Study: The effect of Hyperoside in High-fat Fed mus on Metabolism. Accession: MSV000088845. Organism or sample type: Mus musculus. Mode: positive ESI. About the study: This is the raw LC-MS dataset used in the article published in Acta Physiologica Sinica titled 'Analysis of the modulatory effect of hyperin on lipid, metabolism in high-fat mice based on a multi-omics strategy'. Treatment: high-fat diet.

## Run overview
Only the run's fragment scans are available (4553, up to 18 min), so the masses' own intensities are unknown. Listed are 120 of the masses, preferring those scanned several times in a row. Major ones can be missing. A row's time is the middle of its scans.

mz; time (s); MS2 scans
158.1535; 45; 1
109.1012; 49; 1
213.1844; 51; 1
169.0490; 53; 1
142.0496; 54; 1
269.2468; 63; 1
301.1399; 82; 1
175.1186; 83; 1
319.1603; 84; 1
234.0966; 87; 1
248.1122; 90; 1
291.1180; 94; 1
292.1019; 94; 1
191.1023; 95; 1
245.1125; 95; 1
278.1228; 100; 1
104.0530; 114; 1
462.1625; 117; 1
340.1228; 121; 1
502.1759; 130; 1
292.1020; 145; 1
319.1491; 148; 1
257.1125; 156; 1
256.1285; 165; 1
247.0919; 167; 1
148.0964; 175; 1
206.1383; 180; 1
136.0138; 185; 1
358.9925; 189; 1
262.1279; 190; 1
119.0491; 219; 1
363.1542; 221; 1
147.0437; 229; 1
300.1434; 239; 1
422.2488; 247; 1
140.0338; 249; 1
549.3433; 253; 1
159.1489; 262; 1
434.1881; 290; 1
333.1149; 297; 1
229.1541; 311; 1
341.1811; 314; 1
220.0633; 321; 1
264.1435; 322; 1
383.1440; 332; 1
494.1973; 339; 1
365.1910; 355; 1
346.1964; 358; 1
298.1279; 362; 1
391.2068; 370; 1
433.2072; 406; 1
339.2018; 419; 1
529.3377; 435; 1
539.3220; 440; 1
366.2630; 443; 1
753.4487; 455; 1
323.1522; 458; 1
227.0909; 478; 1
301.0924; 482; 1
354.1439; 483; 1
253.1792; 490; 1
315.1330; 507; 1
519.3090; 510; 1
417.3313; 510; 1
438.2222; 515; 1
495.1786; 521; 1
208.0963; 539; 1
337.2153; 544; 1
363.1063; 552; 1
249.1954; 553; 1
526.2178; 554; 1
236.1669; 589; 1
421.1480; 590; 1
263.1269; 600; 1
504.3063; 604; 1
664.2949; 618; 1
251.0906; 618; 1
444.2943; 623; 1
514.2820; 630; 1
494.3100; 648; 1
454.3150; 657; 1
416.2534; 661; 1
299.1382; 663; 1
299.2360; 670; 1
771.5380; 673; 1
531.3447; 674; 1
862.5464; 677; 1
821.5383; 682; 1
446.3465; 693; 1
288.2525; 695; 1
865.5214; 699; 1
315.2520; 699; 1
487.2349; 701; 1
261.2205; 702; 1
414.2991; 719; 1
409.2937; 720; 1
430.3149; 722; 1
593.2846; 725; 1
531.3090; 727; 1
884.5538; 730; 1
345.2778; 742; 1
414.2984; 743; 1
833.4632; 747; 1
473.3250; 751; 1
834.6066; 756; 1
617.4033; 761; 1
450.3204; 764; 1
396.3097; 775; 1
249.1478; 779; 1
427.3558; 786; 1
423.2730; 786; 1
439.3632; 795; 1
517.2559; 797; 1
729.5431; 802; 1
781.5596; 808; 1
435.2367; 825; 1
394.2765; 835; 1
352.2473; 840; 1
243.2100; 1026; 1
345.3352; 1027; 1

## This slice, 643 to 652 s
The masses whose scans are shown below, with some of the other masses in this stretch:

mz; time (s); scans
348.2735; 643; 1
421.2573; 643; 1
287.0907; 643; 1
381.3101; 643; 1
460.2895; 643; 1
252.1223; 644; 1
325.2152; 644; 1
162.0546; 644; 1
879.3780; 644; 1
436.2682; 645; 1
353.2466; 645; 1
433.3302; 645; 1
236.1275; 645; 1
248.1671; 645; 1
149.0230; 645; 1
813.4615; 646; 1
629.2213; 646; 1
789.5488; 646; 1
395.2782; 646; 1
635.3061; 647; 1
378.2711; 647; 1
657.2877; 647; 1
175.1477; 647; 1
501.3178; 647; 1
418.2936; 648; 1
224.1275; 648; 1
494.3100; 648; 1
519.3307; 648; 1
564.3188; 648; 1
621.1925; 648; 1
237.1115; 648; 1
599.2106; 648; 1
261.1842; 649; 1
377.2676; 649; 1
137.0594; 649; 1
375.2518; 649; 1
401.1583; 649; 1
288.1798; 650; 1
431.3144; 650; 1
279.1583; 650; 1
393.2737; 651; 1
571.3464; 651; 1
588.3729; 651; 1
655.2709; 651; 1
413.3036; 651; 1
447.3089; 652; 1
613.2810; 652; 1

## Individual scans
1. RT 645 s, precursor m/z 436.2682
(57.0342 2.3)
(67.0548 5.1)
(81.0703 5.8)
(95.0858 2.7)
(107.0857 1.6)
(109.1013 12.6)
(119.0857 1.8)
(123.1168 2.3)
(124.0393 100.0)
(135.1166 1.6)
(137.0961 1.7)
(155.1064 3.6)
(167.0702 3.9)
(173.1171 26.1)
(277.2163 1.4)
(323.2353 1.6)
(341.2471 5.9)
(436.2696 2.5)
Formula candidates: C24H38NO6+, score 0.83. If C24H38NO6+: peaks explained: 341.2471 C23H33O2+, 173.1171 C9H17O3+, 109.1013 C8H13+, 81.0703 C6H9+, 67.0548 C5H7+. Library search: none.

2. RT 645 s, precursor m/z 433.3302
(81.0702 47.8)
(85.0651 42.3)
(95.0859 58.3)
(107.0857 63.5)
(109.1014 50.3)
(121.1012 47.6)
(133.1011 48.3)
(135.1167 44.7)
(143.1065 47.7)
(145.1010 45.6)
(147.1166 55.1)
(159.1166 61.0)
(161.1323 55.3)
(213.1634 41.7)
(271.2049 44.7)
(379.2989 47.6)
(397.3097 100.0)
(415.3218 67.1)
Ion formula C27H45O4+; adduct and structure open. Estimated probability 0.99.
Peak formulas, by exact mass:
397.3097 C27H41O2+ (2 H2O lost)
379.2989 C27H39O+ (3 H2O lost)
271.2049 C19H27O+
213.1634 C16H21+
161.1323 C12H17+
159.1166 C12H15+
147.1166 C11H15+
145.1010 C11H13+
143.1065 C8H15O2+
135.1167 C10H15+
133.1011 C10H13+
121.1012 C9H13+
109.1014 C8H13+
107.0857 C8H11+
95.0859 C7H11+
85.0651 C5H9O+
81.0702 C6H9+

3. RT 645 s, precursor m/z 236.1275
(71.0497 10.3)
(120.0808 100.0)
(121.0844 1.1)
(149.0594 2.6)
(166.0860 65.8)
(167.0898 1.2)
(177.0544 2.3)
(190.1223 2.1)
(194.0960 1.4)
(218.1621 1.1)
Putatively Phe-C4:0 (C13H17NO3, [M+H]+): CCCC(=O)NC(Cc1ccccc1)C(=O)O.
Peak formulas, by exact mass:
190.1223 C12H16NO+ (CH2O2 lost)
166.0860 C9H12NO2+ (piece *NC(Cc1ccccc1)C(=O)O)
149.0594 C9H9O2+ (piece *C(Cc1ccccc1)C(=O)O)
120.0808 C8H10N+ phenylalanine immonium
71.0497 C4H7O+ (piece *C(=O)CCC)

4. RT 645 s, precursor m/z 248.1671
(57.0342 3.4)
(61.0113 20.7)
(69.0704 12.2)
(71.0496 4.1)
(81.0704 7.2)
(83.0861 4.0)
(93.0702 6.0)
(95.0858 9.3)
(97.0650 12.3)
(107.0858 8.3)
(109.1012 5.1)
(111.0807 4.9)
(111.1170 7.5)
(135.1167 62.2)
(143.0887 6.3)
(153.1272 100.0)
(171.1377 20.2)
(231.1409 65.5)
Ion formula C12H26NO2S+; adduct and structure open. Estimated probability 0.98.
Peak formulas, by exact mass:
231.1409 C12H23O2S+ (NH3 lost)
171.1377 C10H19O2+ (C2H7NS lost)
153.1272 C10H17O+
143.0887 C8H15S+
135.1167 C10H15+
111.1170 C8H15+
111.0807 C7H11O+
109.1012 C8H13+
107.0858 C8H11+
97.0650 C6H9O+
95.0858 C7H11+
93.0702 C7H9+
83.0861 C6H11+
81.0704 C6H9+
71.0496 C4H7O+
69.0704 C5H9+
61.0113 C2H5S+

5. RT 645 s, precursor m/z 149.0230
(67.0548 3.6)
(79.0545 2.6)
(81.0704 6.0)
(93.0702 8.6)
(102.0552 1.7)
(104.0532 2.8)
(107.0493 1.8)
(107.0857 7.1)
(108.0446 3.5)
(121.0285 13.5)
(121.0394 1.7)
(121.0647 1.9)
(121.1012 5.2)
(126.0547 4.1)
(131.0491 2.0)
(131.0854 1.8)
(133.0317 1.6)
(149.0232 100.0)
Ion formula probably C8H5O3+. This spectrum alone may not be enough to confirm it.

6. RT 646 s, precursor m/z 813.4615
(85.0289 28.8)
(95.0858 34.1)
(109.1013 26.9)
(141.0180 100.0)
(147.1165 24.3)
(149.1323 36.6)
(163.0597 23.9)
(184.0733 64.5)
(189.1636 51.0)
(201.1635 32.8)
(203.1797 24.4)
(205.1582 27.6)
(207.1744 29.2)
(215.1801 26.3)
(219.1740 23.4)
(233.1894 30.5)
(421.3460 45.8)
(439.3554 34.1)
Fragments with one fitting formula: 149.1323 C11H17+, 147.1165 C11H15+, 141.0180 C6H5O4+, 109.1013 C8H13+, 95.0858 C7H11+. No formula scored well. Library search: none. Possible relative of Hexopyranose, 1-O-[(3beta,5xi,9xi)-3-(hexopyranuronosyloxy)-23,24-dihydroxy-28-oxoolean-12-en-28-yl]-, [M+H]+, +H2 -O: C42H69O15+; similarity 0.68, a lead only.

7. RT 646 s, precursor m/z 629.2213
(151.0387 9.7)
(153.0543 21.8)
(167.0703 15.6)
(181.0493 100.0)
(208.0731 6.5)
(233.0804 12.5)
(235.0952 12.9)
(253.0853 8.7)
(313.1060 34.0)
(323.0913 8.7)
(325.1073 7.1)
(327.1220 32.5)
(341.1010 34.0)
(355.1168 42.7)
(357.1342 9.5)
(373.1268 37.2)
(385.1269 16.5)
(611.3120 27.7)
Ion formula C32H37O13+; adduct and structure open. Estimated probability 0.99.
Peak formulas, by exact mass:
385.1269 C21H21O7+
373.1268 C20H21O7+
355.1168 C20H19O6+
341.1010 C19H17O6+
327.1220 C19H19O5+
325.1073 C19H17O5+
323.0913 C19H15O5+
313.1060 C18H17O5+
253.0853 C16H13O3+
233.0804 C13H13O4+
181.0493 C9H9O4+
167.0703 C9H11O3+
153.0543 C8H9O3+
151.0387 C8H7O3+

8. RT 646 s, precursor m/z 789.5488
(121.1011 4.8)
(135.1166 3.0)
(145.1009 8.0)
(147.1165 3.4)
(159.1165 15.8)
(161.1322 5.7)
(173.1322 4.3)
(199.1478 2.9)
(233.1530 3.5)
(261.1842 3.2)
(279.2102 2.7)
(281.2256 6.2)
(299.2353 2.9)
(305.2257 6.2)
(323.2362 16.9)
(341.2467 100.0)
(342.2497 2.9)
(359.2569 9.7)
Ion formula C46H77O10+; adduct and structure open. Estimated probability 0.96.
Peak formulas, by exact mass:
359.2569 C23H35O3+
341.2467 C23H33O2+
323.2362 C23H31O+
305.2257 C23H29+
281.2256 C21H29+
173.1322 C13H17+
161.1322 C12H17+
159.1165 C12H15+
145.1009 C11H13+
121.1011 C9H13+

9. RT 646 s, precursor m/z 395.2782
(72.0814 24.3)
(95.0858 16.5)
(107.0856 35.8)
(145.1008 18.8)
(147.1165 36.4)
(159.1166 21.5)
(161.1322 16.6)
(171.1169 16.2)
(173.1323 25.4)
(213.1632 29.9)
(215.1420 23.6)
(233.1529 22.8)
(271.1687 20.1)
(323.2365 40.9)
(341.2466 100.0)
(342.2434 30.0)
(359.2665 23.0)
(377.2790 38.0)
Losses from the precursor: 3 H2O to 341.2466. Fragments with one fitting formula: 173.1323 C13H17+, 171.1169 C13H15+, 161.1322 C12H17+, 159.1166 C12H15+, 147.1165 C11H15+, 145.1008 C11H13+, 107.0856 C8H11+, 95.0858 C7H11+. No formula scored well. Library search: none.

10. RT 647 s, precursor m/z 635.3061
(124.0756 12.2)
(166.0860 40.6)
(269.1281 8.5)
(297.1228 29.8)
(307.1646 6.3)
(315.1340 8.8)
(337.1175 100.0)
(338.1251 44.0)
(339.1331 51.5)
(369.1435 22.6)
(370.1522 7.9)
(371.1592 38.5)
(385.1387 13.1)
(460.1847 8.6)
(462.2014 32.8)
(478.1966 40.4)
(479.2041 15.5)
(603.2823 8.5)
Likely formula C34H42N4O8 ([M+H]+, ion C34H43N4O8+). Estimated probability 0.85.
Possible structures for C34H42N4O8 [M+H]+ (probability):
CCC1=C(C)C(Cc2[nH]c(C3c4[nH]c(CC5NC(=O)C(C)=C5CCO)c(C)c4C(=O)C3C(=O)OC)c(CCC(=O)O)c2C)NC1=O (in silico), p=12%
other, p=88%
Peak formulas, by exact mass:
603.2823 C33H39N4O7+ (CH4O lost)
479.2041 C26H29N3O6+•
478.1966 C26H28N3O6+
462.2014 C26H28N3O5+
385.1387 C20H21N2O6+
371.1592 C20H23N2O5+
369.1435 C20H21N2O5+
339.1331 C19H19N2O4+
338.1251 C19H18N2O4+•
337.1175 C19H17N2O4+
315.1340 C17H19N2O4+
307.1646 C16H23N2O4+
297.1228 C17H17N2O3+
269.1281 C16H17N2O2+
166.0860 C9H12NO2+
124.0756 C7H10NO+

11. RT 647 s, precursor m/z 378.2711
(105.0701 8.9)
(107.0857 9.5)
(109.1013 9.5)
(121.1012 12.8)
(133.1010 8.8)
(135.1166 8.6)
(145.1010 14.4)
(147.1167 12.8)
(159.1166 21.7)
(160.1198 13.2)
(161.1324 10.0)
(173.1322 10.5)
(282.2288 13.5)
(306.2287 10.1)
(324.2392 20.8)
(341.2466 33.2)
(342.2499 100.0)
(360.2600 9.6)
Ion formula C23H37O4+; adduct and structure open. The selected precursor is its M+1 isotope peak.

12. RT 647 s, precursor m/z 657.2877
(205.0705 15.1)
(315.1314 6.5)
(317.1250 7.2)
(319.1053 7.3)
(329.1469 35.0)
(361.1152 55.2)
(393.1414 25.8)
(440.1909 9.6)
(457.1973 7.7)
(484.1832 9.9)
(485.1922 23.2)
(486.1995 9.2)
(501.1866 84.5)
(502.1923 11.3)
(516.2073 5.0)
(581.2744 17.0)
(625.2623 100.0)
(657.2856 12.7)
Comes out with scan 10, and together they fit one molecule, C34H42N4O8, as [M+H]+ there and [M+Na]+ here. So this ion is probably C34H42N4NaO8+.
Peak formulas, by exact mass:
657.2856 C34H42N4NaO8+ (precursor)
625.2623 C33H38N4NaO7+ (CH4O lost)
486.1995 C26H29N3NaO5+
484.1832 C26H27N3NaO5+
329.1469 C16H22N2NaO4+
319.1053 C17H16N2NaO3+
315.1314 C15H20N2NaO4+
205.0705 C8H13O6+

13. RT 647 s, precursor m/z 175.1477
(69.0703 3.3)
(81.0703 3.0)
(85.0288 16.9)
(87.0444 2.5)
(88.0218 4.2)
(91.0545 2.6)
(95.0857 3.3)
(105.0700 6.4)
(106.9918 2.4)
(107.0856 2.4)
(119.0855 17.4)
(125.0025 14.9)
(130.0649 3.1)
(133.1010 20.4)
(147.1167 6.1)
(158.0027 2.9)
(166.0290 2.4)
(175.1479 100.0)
Ion formula C13H19+; adduct and structure open. Estimated probability 1.00.
Possible structures for C13H20O [M+H-H2O]+ (probability):
2,5,5-trimethyl-1,3,6,7-tetrahydronaphthalen-2-ol, CC1(O)CC=C2C(=CCCC2(C)C)C1, p=8%
1,4,4,7a-tetramethyl-2,4,5,7a-tetrahydro-1H-inden-2-ol, CC1C(O)C=C2C(C)(C)CC=CC21C, p=4%
other, p=88%
Peak formulas, by exact mass:
175.1479 C13H19+ (precursor)
147.1167 C11H15+ (C2H4 lost)
133.1010 C10H13+ (C3H6 lost)
119.0855 C9H11+ (C4H8 lost)
107.0856 C8H11+ (C5H8 lost)
105.0700 C8H9+ (C5H10 lost)
95.0857 C7H11+ (C6H8 lost)
91.0545 C7H7+ (C6H12 lost)
81.0703 C6H9+ (C7H10 lost)
69.0703 C5H9+

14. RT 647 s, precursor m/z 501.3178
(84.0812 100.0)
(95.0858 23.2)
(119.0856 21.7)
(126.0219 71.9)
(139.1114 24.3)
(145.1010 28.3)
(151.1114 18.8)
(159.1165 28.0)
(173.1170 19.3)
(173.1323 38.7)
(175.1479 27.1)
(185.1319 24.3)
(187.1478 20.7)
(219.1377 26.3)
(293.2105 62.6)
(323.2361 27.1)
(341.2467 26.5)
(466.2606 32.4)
Fragments with one fitting formula: 173.1323 C13H17+, 173.1170 C9H17O3+, 159.1165 C12H15+, 151.1114 C10H15O+, 145.1010 C11H13+, 139.1114 C9H15O+, 119.0856 C9H11+, 95.0858 C7H11+, 84.0812 C5H10N+. Often a marker: 84.0812 (lysine or pipecolate immonium); isomers are possible. No formula scored well. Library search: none.

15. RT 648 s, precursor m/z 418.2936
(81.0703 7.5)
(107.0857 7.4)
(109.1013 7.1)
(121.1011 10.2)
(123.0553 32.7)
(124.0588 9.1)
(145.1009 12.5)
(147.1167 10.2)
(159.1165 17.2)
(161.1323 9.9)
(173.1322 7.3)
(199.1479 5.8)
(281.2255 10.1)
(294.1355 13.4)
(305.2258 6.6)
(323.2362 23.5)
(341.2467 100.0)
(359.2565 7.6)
Ion formula C25H40NO4+; adduct and structure open. Estimated probability 0.94.
Peak formulas, by exact mass:
341.2467 C23H33O2+ (C2H7NO2 lost)
323.2362 C23H31O+
305.2258 C23H29+
281.2255 C21H29+
199.1479 C15H19+
173.1322 C13H17+
161.1323 C12H17+
159.1165 C12H15+
147.1167 C11H15+
145.1009 C11H13+
121.1011 C9H13+
109.1013 C8H13+
107.0857 C8H11+
81.0703 C6H9+

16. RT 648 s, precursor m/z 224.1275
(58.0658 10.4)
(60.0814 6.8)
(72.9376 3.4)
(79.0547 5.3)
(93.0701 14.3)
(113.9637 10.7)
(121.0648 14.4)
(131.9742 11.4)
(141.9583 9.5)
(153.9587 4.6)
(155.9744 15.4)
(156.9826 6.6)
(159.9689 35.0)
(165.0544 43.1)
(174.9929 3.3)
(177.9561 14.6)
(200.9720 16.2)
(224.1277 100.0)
Ion formula probably C12H18NO3+.

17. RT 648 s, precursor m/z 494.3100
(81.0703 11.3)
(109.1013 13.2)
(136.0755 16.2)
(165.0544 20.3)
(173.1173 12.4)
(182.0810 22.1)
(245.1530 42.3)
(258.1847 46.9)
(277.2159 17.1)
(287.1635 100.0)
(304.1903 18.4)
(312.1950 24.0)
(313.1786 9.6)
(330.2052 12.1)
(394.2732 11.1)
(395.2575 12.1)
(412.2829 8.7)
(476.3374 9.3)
Likely formula C27H43NO7 ([M+H]+, ion C27H44NO7+). Estimated probability 0.87.
Peak formulas, by exact mass:
395.2575 C26H35O3+
394.2732 C26H36NO2+
330.2052 C20H28NO3+
304.1903 C18H26NO3+
287.1635 C18H23O3+
277.2159 C18H29O2+
258.1847 C17H24NO+
245.1530 C16H21O2+
182.0810 C9H12NO3+
173.1173 C9H17O3+
165.0544 C9H9O3+
136.0755 C8H10NO+
109.1013 C8H13+
81.0703 C6H9+

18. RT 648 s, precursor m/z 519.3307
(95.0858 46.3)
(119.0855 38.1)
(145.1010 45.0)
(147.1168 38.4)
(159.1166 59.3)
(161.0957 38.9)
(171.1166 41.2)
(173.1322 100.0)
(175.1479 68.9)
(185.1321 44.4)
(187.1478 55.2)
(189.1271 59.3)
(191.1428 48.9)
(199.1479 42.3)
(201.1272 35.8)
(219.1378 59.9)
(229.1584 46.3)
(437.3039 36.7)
Fragments with one fitting formula: 173.1322 C13H17+, 171.1166 C13H15+, 159.1166 C12H15+, 147.1168 C11H15+, 145.1010 C11H13+, 119.0855 C9H11+, 95.0858 C7H11+. No formula scored well. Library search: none.

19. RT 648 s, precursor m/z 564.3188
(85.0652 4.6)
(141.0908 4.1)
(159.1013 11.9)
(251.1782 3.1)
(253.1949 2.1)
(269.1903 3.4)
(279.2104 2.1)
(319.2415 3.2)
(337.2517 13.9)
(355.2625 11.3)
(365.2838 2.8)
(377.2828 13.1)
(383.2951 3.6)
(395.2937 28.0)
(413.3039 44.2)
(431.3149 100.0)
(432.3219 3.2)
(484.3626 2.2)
Ion formula probably C27H50NO9S+.

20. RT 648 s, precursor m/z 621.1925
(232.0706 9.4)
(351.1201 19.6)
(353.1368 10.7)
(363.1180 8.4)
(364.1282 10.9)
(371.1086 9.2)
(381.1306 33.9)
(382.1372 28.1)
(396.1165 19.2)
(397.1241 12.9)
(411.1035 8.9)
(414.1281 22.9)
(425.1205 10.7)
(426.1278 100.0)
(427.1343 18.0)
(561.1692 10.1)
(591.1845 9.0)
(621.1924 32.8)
Likely formula C31H34O12 ([M+Na]+, ion C31H34NaO12+). Estimated probability 0.99.
Peak formulas, by exact mass:
621.1924 C31H34NaO12+ (precursor)
591.1845 C30H32NaO11+ (CH2O lost)
426.1278 C21H23NaO8+•
425.1205 C21H22NaO8+
414.1281 C20H23NaO8+•
411.1035 C20H20NaO8+
396.1165 C20H21NaO7+•
382.1372 C20H23NaO6+•
381.1306 C20H22NaO6+
364.1282 C20H21NaO5+•
353.1368 C19H22NaO5+
351.1201 C19H20NaO5+

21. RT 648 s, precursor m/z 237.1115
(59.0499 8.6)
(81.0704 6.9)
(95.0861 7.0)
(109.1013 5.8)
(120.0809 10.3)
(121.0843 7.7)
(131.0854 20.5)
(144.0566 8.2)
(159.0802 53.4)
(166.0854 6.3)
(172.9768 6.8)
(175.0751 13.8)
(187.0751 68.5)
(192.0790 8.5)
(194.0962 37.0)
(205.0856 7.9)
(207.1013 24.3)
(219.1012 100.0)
Formula only (level 4): C13H16O4, [M+H]+.
Peak formulas, by exact mass:
219.1012 C13H15O3+ (H2O lost)
207.1013 C12H15O3+ (CH2O lost)
205.0856 C12H13O3+ (CH4O lost)
187.0751 C12H11O2+
175.0751 C11H11O2+ (C2H6O2 lost)
159.0802 C11H11O+ (C2H6O3 lost)
131.0854 C10H11+
109.1013 C8H13+
95.0861 C7H11+
81.0704 C6H9+
59.0499 C3H7O+

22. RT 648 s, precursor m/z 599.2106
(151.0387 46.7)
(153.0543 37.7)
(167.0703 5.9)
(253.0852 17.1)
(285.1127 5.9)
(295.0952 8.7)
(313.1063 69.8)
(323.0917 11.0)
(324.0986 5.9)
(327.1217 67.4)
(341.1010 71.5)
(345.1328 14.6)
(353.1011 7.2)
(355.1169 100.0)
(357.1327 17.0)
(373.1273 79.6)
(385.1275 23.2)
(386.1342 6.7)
Appears at about the same time as scan 20, and together they fit one molecule, C31H34O12, as [M+Na]+ there and [M+H]+ here. So this ion is probably C31H35O12+.
Peak formulas, by exact mass:
385.1275 C21H21O7+
373.1273 C20H21O7+
357.1327 C20H21O6+
355.1169 C20H19O6+
353.1011 C20H17O6+
345.1328 C19H21O6+
341.1010 C19H17O6+
327.1217 C19H19O5+
323.0917 C19H15O5+
313.1063 C18H17O5+
285.1127 C17H17O4+
253.0852 C16H13O3+
167.0703 C9H11O3+
153.0543 C8H9O3+
151.0387 C8H7O3+

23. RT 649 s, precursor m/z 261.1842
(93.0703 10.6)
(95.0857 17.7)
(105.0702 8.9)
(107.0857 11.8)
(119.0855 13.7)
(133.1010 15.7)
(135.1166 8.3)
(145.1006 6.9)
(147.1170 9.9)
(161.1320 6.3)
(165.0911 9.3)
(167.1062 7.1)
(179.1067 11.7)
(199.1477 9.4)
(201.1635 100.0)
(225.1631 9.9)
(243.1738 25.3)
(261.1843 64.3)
Ion formula C17H25O2+; adduct and structure open. Estimated probability 0.99.
Peak formulas, by exact mass:
261.1843 C17H25O2+ (precursor)
243.1738 C17H23O+ (H2O lost)
225.1631 C17H21+ (2 H2O lost)
201.1635 C15H21+ (C2H4O2 lost)
199.1477 C15H19+ (C2H6O2 lost)
179.1067 C11H15O2+ (C6H10 lost)
167.1062 C10H15O2+ (C7H10 lost)
165.0911 C10H13O2+ (C7H12 lost)
161.1320 C12H17+
147.1170 C11H15+
145.1006 C11H13+
135.1166 C10H15+
133.1010 C10H13+
119.0855 C9H11+
107.0857 C8H11+
105.0702 C8H9+
95.0857 C7H11+
93.0703 C7H9+

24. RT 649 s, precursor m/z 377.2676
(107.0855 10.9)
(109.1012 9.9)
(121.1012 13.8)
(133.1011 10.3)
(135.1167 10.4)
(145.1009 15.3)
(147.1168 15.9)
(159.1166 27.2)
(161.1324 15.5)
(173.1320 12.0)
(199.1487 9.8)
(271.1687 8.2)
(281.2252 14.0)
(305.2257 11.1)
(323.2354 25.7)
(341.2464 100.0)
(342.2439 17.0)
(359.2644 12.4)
Ion formula C23H37O4+; adduct and structure open. Estimated probability 1.00. Class: Steroids and steroid derivatives.
Peak formulas, by exact mass:
341.2464 C23H33O2+ (2 H2O lost)
305.2257 C23H29+
199.1487 C15H19+
173.1320 C13H17+
161.1324 C12H17+
159.1166 C12H15+
147.1168 C11H15+
145.1009 C11H13+
135.1167 C10H15+
133.1011 C10H13+
121.1012 C9H13+
109.1012 C8H13+
107.0855 C8H11+

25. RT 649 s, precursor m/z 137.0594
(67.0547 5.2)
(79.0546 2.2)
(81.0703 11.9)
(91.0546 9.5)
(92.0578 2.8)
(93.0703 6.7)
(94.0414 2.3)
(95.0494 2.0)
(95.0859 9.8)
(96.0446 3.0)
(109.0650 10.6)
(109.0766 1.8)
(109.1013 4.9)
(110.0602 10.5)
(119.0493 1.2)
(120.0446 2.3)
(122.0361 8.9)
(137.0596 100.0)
Ion formula C8H9O2+; adduct and structure open. Estimated probability 1.00.
Peak formulas, by exact mass:
137.0596 C8H9O2+ (precursor)
122.0361 C7H6O2+•
119.0493 C8H7O+ (H2O lost)
109.0650 C7H9O+ (CO lost)
95.0494 C6H7O+ (C2H2O lost)
94.0414 C6H6O+•
93.0703 C7H9+ (CO2 lost)
91.0546 C7H7+ (CH2O2 lost)
81.0703 C6H9+ (C2O2 lost)
79.0546 C6H7+ (C2H2O2 lost)
67.0547 C5H7+ (C3H2O2 lost)

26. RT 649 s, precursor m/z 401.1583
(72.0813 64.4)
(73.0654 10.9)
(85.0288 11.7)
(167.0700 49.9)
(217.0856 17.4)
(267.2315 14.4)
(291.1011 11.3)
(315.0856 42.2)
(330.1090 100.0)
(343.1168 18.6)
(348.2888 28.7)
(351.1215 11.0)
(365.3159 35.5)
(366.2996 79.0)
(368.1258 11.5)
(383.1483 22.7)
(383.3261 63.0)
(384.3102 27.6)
Ion formula C22H25O7+; adduct and structure open. Estimated probability 0.96.
Peak formulas, by exact mass:
383.1483 C22H23O6+ (H2O lost)
368.1258 C21H20O6+•
351.1215 C21H19O5+
343.1168 C19H19O6+ (C3H6O lost)
330.1090 C18H18O6+•
315.0856 C17H15O6+ (C5H10O lost)
291.1011 C19H15O3+
217.0856 C13H13O3+
167.0700 C9H11O3+
85.0288 C4H5O2+
73.0654 C4H9O+

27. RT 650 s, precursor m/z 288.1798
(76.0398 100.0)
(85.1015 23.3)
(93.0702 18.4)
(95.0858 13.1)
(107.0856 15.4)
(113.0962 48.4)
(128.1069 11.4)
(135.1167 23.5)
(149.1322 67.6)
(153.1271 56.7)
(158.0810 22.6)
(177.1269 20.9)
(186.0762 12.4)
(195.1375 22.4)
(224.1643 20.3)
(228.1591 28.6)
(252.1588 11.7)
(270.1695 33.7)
Likely formula C14H25NO5 ([M+H]+, ion C14H26NO5+). Estimated probability 0.80. Class: Carboxylic acids and derivatives.
Peak formulas, by exact mass:
270.1695 C14H24NO4+ (H2O lost)
252.1588 C14H22NO3+ (2 H2O lost)
228.1591 C12H22NO3+ (C2H4O2 lost)
224.1643 C13H22NO2+ (CH2O2 + H2O lost)
195.1375 C12H19O2+ (C2H7NO3 lost)
186.0762 C8H12NO4+
177.1269 C12H17O+
158.0810 C7H12NO3+
153.1271 C10H17O+
149.1322 C11H17+
135.1167 C10H15+
128.1069 C7H14NO+
113.0962 C7H13O+
107.0856 C8H11+
95.0858 C7H11+
93.0702 C7H9+
85.1015 C6H13+
76.0398 C2H6NO2+

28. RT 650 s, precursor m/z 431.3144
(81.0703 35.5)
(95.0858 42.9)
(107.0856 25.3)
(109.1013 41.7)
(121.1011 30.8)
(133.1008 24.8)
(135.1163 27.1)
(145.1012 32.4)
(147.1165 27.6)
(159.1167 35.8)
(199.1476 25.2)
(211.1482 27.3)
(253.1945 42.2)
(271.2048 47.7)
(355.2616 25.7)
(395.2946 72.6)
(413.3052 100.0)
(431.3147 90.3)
Ion formula C27H43O4+; adduct and structure open. Estimated probability 0.99.
Peak formulas, by exact mass:
431.3147 C27H43O4+ (precursor)
413.3052 C27H41O3+ (H2O lost)
395.2946 C27H39O2+ (2 H2O lost)
271.2048 C19H27O+
253.1945 C19H25+
211.1482 C16H19+
199.1476 C15H19+
159.1167 C12H15+
147.1165 C11H15+
145.1012 C11H13+
135.1163 C10H15+
133.1008 C10H13+
121.1011 C9H13+
109.1013 C8H13+
107.0856 C8H11+
95.0858 C7H11+
81.0703 C6H9+

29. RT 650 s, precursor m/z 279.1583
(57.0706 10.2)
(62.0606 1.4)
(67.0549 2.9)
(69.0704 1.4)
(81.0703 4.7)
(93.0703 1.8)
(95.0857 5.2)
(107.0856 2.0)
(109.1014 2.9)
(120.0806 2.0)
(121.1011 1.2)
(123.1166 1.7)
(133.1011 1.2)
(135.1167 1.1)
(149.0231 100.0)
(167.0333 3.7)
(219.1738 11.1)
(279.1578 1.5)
Likely formula C16H22O4 ([M+H]+, ion C16H23O4+). Estimated probability 0.97.
Peak formulas, by exact mass:
279.1578 C16H23O4+ (precursor)
149.0231 C8H5O3+
95.0857 C7H11+
81.0703 C6H9+
57.0706 C4H9+

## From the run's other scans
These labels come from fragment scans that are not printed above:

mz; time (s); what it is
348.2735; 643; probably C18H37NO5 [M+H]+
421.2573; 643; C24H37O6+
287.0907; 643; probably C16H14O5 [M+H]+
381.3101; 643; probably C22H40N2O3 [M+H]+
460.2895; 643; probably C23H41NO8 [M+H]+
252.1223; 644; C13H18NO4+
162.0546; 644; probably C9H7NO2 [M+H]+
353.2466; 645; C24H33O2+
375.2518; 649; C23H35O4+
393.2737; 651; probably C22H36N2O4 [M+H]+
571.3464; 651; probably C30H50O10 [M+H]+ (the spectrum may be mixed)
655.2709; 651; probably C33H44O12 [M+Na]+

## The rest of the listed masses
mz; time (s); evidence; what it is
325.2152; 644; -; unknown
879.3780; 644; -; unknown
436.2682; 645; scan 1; unknown
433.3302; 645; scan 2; C27H45O4+
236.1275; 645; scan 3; putatively Phe-C4:0, C13H17NO3 [M+H]+
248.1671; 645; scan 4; C12H26NO2S+
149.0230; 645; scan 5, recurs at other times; tentatively C8H5O3+ (perhaps background, or a peak's tail)
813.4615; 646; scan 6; unknown
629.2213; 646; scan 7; C32H37O13+
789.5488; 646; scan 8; C46H77O10+
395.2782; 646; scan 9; unknown
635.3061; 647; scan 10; probably C34H42N4O8 [M+H]+
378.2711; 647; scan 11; perhaps an isotope peak of C23H37O4+
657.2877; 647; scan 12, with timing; probably [M+Na]+ of the molecule that gives 635.3061 (C34H42N4O8)
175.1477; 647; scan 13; C13H19+
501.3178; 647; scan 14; unknown
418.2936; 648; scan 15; C25H40NO4+
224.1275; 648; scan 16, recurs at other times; tentatively C12H18NO3+ (perhaps background, or a peak's tail)
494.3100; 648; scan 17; probably C27H43NO7 [M+H]+
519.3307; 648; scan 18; unknown
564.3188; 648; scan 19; tentatively C27H50NO9S+
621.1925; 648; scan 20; probably C31H34O12 [M+Na]+
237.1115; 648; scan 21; probably C13H16O4 [M+H]+
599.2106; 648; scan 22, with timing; probably [M+H]+ of the molecule that gives 621.1925 (C31H34O12)
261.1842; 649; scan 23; C17H25O2+
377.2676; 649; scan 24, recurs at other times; C23H37O4+ (perhaps background, or a peak's tail)
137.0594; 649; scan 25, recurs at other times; C8H9O2+ (perhaps background, or a peak's tail)
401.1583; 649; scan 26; C22H25O7+
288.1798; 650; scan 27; probably C14H25NO5 [M+H]+
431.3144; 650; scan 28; C27H43O4+
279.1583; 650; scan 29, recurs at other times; probably C16H22O4 [M+H]+ (perhaps background, or a peak's tail)
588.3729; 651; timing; probably [M+NH4]+ of the molecule that gives 571.3464 (C30H50O10)
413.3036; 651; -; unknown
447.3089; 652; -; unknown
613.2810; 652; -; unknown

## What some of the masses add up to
- At 647 s, 2 masses probably come from one molecule, C34H42N4O8: 635.3061 [M+H]+ and 657.2877 [M+Na]+.
- At 648 s, 2 masses probably come from one molecule, C31H34O12: 621.1925 [M+Na]+ and 599.2106 [M+H]+.
- At 651 s, 2 masses probably come from one molecule, C30H50O10: 571.3464 [M+H]+ and 588.3729 [M+NH4]+.